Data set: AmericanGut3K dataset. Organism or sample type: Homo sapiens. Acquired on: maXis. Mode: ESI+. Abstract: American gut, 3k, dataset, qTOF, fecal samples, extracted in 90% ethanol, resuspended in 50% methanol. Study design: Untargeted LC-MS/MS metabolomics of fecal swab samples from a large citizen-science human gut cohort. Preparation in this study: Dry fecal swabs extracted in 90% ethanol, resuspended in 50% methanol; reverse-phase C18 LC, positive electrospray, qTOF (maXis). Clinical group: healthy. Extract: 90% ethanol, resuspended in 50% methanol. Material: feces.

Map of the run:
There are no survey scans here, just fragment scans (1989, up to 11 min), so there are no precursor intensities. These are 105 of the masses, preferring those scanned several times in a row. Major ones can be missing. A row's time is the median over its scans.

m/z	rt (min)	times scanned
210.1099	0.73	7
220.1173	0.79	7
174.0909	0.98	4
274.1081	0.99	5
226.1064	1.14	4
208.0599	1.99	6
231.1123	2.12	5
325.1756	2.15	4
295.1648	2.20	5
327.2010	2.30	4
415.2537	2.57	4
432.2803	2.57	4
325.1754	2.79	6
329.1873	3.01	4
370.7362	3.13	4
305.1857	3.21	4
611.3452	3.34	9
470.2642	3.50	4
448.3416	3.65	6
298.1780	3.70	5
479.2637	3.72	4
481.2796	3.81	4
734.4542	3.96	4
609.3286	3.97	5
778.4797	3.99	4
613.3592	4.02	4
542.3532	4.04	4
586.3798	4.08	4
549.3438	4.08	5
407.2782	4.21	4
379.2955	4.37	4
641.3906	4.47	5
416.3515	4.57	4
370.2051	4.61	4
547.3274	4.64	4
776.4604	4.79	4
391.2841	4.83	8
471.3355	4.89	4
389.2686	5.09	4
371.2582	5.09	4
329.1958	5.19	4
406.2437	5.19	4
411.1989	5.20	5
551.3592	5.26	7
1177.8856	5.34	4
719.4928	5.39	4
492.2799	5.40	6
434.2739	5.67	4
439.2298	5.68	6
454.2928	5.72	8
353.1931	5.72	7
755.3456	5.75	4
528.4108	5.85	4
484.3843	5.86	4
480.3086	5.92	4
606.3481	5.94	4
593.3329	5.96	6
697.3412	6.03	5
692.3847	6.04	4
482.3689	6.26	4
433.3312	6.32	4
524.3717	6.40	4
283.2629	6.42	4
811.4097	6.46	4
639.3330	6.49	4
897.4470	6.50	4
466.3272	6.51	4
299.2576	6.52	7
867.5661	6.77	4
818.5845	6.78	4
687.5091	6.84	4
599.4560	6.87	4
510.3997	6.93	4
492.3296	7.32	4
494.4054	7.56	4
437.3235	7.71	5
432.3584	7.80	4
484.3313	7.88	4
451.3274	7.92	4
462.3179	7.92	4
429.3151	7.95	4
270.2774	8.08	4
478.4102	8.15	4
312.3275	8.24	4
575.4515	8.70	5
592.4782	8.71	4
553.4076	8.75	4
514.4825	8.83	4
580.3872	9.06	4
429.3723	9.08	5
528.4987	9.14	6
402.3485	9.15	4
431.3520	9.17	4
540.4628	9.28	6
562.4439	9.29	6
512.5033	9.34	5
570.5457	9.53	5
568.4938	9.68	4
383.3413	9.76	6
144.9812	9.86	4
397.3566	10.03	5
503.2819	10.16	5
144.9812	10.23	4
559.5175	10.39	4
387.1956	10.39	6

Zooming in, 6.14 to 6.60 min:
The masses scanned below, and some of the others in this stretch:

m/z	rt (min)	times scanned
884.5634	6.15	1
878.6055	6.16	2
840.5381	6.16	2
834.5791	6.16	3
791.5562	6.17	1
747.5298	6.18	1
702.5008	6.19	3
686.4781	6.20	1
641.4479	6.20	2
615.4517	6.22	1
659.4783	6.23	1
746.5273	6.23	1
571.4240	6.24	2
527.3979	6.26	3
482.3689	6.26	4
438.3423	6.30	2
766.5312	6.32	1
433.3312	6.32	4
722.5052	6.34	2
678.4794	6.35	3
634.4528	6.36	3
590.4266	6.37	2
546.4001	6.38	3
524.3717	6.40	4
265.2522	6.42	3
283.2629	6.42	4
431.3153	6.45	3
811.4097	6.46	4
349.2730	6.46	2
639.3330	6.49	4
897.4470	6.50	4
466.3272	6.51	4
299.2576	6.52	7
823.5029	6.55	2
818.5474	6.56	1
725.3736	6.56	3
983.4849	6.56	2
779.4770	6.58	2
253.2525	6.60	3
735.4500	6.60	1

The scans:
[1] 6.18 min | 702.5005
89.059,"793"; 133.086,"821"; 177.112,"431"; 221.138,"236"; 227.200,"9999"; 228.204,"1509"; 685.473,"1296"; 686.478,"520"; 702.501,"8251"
[M+NH4]+ of C34H68O13; probably CCCCCCCCCCCC(=O)OCCOCCOCCOCCOCCOCCOCCOCCOCCOCCOCCO or a near isomer. Class: Fatty Acyls.

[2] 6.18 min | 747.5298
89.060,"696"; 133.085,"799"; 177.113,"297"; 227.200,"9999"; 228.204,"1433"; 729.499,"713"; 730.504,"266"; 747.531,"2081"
Tentatively CCCCCCCCCCCC(=O)OCCOCCOCCOCCOCCOCCOCCOCCOCCOCCOCCOCCO or a related isomer (C36H72O14, [M+NH4]+). Class: Fatty Acyls. The selected precursor is its M+1 isotope peak.

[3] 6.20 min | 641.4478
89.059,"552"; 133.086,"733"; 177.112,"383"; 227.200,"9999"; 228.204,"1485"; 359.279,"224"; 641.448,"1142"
[M+H]+ of C32H64O12; probably CCCCCCCCCCCC(=O)OCCOCCOCCOCCOCCOCCOCCOCCOCCOCCO or a near isomer. Class: Fatty Acyls.

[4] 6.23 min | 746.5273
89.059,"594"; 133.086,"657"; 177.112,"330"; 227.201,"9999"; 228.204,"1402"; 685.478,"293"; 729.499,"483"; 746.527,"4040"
[M+NH4]+ of C36H72O14; probably CCCCCCCCCCCC(=O)OCCOCCOCCOCCOCCOCCOCCOCCOCCOCCOCCOCCO or a near isomer. Class: Fatty Acyls.

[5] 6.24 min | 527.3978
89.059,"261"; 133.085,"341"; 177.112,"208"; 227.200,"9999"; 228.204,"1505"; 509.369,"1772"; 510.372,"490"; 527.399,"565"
Ion formula probably C26H56NO9+. The selected precursor is its M+1 isotope peak.

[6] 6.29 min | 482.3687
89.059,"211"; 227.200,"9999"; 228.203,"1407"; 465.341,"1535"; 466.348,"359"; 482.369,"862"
[M+NH4]+ of C24H48O8; probably CCCCCCCCCCCC(=O)OCCOCCOCCOCCOCCOCCO or a near isomer. Class: Fatty Acyls.

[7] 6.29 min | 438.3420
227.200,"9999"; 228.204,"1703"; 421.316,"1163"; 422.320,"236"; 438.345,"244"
[M+NH4]+ of C22H44O7; probably CCCCCCCCCCCC(=O)OCCOCCOCCOCCOCCO or a near isomer. Class: Fatty Acyls.

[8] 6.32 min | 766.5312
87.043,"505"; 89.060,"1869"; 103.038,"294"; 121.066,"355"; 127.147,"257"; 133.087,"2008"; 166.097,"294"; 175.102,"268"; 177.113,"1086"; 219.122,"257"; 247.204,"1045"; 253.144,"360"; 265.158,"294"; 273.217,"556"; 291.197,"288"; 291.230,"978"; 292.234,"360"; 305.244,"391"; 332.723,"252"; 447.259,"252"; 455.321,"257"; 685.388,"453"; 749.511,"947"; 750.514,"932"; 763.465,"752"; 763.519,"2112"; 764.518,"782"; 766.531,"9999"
Ion formula probably C39H76NO13+. This scan alone may not settle the call.

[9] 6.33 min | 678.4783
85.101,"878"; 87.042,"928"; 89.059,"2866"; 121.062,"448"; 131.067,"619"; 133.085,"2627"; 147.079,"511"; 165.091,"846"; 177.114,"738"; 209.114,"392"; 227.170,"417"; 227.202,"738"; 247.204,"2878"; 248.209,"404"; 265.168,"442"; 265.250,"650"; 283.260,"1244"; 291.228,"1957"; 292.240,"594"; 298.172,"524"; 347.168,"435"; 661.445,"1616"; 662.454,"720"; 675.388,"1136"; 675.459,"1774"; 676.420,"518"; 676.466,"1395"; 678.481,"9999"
By mass alone: 165.091 C10H13O2+, 89.059 C4H9O2+, 85.101 C6H13+. Possible markers: 89.059 (polyethylene glycol unit).

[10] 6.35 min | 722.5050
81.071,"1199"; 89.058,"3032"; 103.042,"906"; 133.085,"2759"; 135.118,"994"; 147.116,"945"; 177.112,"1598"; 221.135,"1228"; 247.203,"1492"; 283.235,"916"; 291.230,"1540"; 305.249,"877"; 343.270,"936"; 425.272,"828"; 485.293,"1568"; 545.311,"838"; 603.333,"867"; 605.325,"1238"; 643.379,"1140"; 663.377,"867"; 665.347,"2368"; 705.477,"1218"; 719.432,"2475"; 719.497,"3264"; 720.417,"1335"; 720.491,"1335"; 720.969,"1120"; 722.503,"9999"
Composition C37H72NO12+; not identified further. This scan alone may not settle the call.

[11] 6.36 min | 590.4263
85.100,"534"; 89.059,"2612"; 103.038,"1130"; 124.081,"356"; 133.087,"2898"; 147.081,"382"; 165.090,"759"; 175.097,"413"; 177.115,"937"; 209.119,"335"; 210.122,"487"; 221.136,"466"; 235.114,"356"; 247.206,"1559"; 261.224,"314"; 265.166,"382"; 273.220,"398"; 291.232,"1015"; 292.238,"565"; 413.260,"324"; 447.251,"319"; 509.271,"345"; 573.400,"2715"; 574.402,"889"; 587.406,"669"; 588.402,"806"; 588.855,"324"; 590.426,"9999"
Ion formula probably C31H60NO9+.

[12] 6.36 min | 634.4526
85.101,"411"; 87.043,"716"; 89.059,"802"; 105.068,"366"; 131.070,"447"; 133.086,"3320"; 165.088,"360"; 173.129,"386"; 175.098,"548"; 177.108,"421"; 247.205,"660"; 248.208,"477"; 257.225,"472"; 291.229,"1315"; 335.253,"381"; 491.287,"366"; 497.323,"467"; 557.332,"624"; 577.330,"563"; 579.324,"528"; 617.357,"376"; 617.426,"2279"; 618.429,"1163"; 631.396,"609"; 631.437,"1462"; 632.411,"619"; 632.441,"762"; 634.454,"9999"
Tentatively Nonoxynol-9, CCCCCCCCCc1ccc(OCCOCCOCCOCCOCCOCCOCCOCCOCCO)cc1 (C33H60O10, [M+NH4]+). Class: Phenol ethers.
Candidates for C33H60O10 [M+NH4]+, with the chance of each:
61% Nonoxynol-9, CCCCCCCCCc1ccc(OCCOCCOCCOCCOCCOCCOCCOCCOCCO)cc1
39% not listed

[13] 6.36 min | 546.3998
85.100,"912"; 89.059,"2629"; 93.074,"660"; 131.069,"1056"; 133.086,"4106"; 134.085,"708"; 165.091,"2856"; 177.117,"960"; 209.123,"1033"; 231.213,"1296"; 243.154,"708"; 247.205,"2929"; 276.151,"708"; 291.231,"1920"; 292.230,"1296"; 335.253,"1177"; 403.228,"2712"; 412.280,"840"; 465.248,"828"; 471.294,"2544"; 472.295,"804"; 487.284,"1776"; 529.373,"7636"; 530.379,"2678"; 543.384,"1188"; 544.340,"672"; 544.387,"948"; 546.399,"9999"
Tentatively CCCCCCCCCc1ccc(OCCOCCOCCOCCOCCOCCOCCO)cc1 (C29H52O8, [M+NH4]+). Class: Phenol ethers.
Candidates for C29H52O8 [M+NH4]+, with the chance of each:
52% CCCCCCCCCc1ccc(OCCOCCOCCOCCOCCOCCOCCO)cc1
5% CCCCCCCCCc1ccccc1OCCOCCOCCOCCOCCOCCOCCO
3% CC(C)CCCCCCc1ccc(OCCOCCOCCOCCOCCOCCOCCO)cc1
40% not listed

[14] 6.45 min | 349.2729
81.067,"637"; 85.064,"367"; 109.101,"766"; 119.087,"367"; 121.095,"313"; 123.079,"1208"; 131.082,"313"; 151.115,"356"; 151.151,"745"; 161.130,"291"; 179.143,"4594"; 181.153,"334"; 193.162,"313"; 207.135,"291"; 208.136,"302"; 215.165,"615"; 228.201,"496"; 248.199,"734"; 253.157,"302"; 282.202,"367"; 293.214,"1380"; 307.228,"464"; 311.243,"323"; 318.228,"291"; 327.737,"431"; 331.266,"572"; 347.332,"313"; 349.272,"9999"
Composition C22H37O3+; not identified further.
Candidates for C22H36O3 [M+H]+, with the chance of each:
13% 12,15-Epoxy-13,14-dimethyleicosa-10,12,14-trienoic acid, CCCCCc1oc(C=CCCCCCCCCC(=O)O)c(C)c1C
7% CCCC=Cc1oc(CCCCCCCCCCC(=O)O)c(C)c1C
4% C=C(C)CC=CC1OC(C)(CC(=C)C(C)CC=CC(O)CO)CC1C (in silico)
76% not listed

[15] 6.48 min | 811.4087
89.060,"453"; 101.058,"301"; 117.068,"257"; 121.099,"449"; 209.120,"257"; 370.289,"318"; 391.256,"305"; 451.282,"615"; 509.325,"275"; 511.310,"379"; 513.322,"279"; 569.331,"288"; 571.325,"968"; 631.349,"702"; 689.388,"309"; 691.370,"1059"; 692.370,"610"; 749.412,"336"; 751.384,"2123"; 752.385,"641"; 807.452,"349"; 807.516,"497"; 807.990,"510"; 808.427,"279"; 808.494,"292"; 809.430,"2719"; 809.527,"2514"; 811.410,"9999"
Ion formula probably C41H63O16+. This scan alone may not settle the call.

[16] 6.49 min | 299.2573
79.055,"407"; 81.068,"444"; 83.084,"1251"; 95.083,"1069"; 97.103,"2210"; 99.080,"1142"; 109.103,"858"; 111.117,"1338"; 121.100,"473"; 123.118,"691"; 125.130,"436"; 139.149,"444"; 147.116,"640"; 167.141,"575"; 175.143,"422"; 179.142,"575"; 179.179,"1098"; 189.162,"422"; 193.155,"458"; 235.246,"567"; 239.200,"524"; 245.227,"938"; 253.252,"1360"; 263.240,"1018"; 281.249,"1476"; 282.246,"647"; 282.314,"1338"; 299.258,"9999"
Composition C18H35O3+; not identified further. This scan alone may not settle the call.

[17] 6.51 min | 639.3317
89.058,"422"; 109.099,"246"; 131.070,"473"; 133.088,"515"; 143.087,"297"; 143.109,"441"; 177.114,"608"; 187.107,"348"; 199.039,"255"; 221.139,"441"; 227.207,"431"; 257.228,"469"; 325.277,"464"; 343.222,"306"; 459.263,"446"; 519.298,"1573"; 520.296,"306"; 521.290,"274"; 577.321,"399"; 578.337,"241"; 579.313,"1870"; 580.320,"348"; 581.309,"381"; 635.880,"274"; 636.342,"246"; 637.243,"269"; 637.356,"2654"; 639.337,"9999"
Ion formula probably C31H52NaO12+. This scan alone may not settle the call.

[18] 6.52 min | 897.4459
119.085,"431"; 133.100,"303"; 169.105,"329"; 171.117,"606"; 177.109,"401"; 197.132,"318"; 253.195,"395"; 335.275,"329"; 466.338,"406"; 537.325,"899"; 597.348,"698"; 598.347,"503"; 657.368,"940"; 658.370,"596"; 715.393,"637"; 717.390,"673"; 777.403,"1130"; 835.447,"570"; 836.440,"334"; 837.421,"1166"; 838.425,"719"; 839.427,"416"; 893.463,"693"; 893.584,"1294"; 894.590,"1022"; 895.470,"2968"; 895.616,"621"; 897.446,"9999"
Ion formula probably C43H70NaO18+. This scan alone may not settle the call.

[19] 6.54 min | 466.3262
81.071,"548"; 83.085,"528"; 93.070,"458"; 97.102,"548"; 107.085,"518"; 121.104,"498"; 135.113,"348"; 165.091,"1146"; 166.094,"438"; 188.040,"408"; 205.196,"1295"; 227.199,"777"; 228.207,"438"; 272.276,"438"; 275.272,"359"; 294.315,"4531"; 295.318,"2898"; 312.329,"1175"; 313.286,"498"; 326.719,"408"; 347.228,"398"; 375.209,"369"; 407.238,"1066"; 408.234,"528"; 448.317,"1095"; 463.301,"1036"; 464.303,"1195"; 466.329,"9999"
Composition C23H49NO6P+; not identified further. This scan alone may not settle the call.

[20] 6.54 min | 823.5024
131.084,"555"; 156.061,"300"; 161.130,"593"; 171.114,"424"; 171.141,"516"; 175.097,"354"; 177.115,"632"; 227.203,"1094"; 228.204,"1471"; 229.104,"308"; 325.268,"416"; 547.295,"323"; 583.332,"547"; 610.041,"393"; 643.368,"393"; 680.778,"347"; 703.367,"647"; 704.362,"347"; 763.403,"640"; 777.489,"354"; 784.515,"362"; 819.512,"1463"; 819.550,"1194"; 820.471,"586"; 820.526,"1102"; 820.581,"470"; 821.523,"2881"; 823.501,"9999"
Ion formula probably C39H76NaO16+. This ion alone may not settle the call.

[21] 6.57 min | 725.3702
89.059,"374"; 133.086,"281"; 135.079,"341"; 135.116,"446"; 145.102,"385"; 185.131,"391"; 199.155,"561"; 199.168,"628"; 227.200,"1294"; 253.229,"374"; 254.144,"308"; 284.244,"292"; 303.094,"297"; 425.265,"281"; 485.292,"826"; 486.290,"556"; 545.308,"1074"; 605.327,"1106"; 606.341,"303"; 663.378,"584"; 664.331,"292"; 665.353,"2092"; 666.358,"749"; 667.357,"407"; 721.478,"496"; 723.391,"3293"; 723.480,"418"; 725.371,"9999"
Ion formula probably C35H58NaO14+. This scan alone may not settle the call.

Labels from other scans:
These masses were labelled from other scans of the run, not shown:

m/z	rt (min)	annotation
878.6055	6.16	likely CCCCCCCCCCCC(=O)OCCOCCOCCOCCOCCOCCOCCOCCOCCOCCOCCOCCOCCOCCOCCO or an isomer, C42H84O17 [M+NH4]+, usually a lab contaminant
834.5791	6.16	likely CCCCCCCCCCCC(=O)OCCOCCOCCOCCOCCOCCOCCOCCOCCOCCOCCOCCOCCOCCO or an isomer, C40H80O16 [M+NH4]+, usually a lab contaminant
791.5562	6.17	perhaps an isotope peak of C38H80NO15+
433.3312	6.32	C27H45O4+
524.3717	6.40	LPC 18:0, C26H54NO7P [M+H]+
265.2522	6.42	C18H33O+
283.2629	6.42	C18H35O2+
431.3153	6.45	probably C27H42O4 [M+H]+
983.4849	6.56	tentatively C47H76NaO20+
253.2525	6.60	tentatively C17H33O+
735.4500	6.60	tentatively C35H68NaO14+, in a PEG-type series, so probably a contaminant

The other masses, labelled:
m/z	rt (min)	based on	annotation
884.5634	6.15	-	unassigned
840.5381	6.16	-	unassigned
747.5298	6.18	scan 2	perhaps an isotope peak of C36H76NO14+
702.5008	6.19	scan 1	likely CCCCCCCCCCCC(=O)OCCOCCOCCOCCOCCOCCOCCOCCOCCOCCOCCO or an isomer, C34H68O13 [M+NH4]+, usually a lab contaminant
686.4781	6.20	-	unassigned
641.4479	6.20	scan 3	likely CCCCCCCCCCCC(=O)OCCOCCOCCOCCOCCOCCOCCOCCOCCOCCO or an isomer, C32H64O12 [M+H]+, usually a lab contaminant
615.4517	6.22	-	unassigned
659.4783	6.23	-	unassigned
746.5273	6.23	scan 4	likely CCCCCCCCCCCC(=O)OCCOCCOCCOCCOCCOCCOCCOCCOCCOCCOCCOCCO or an isomer, C36H72O14 [M+NH4]+, usually a lab contaminant
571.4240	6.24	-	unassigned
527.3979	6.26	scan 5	perhaps an isotope peak of C26H56NO9+
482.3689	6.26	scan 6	likely CCCCCCCCCCCC(=O)OCCOCCOCCOCCOCCOCCO or an isomer, C24H48O8 [M+NH4]+, usually a lab contaminant
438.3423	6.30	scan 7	likely CCCCCCCCCCCC(=O)OCCOCCOCCOCCOCCO or an isomer, C22H44O7 [M+NH4]+, usually a lab contaminant
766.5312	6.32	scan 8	tentatively C39H76NO13+, in a PEG-type series, so probably a contaminant
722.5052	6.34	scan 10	probably C37H72NO12+, in a PEG-type series, so probably a contaminant
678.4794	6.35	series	likely an ethoxylated polymer, one of a series with steps of C2H4O
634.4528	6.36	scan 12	tentatively Nonoxynol-9, C33H60O10 [M+NH4]+, usually a lab contaminant
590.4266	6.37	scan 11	tentatively C31H60NO9+, in a PEG-type series, so probably a contaminant
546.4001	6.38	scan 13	tentatively CCCCCCCCCc1ccc(OCCOCCOCCOCCOCCOCCOCCO)cc1, C29H52O8 [M+NH4]+, usually a lab contaminant
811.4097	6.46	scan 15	tentatively C41H63O16+
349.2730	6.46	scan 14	C22H37O3+
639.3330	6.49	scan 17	tentatively C31H52NaO12+
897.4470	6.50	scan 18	tentatively C43H70NaO18+
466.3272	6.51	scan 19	probably C23H49NO6P+
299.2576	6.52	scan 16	probably C18H35O3+
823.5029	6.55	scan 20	tentatively C39H76NaO16+, in a PEG-type series, so probably a contaminant
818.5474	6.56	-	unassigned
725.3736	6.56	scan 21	tentatively C35H58NaO14+
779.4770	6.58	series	likely an ethoxylated polymer, one of a series with steps of C2H4O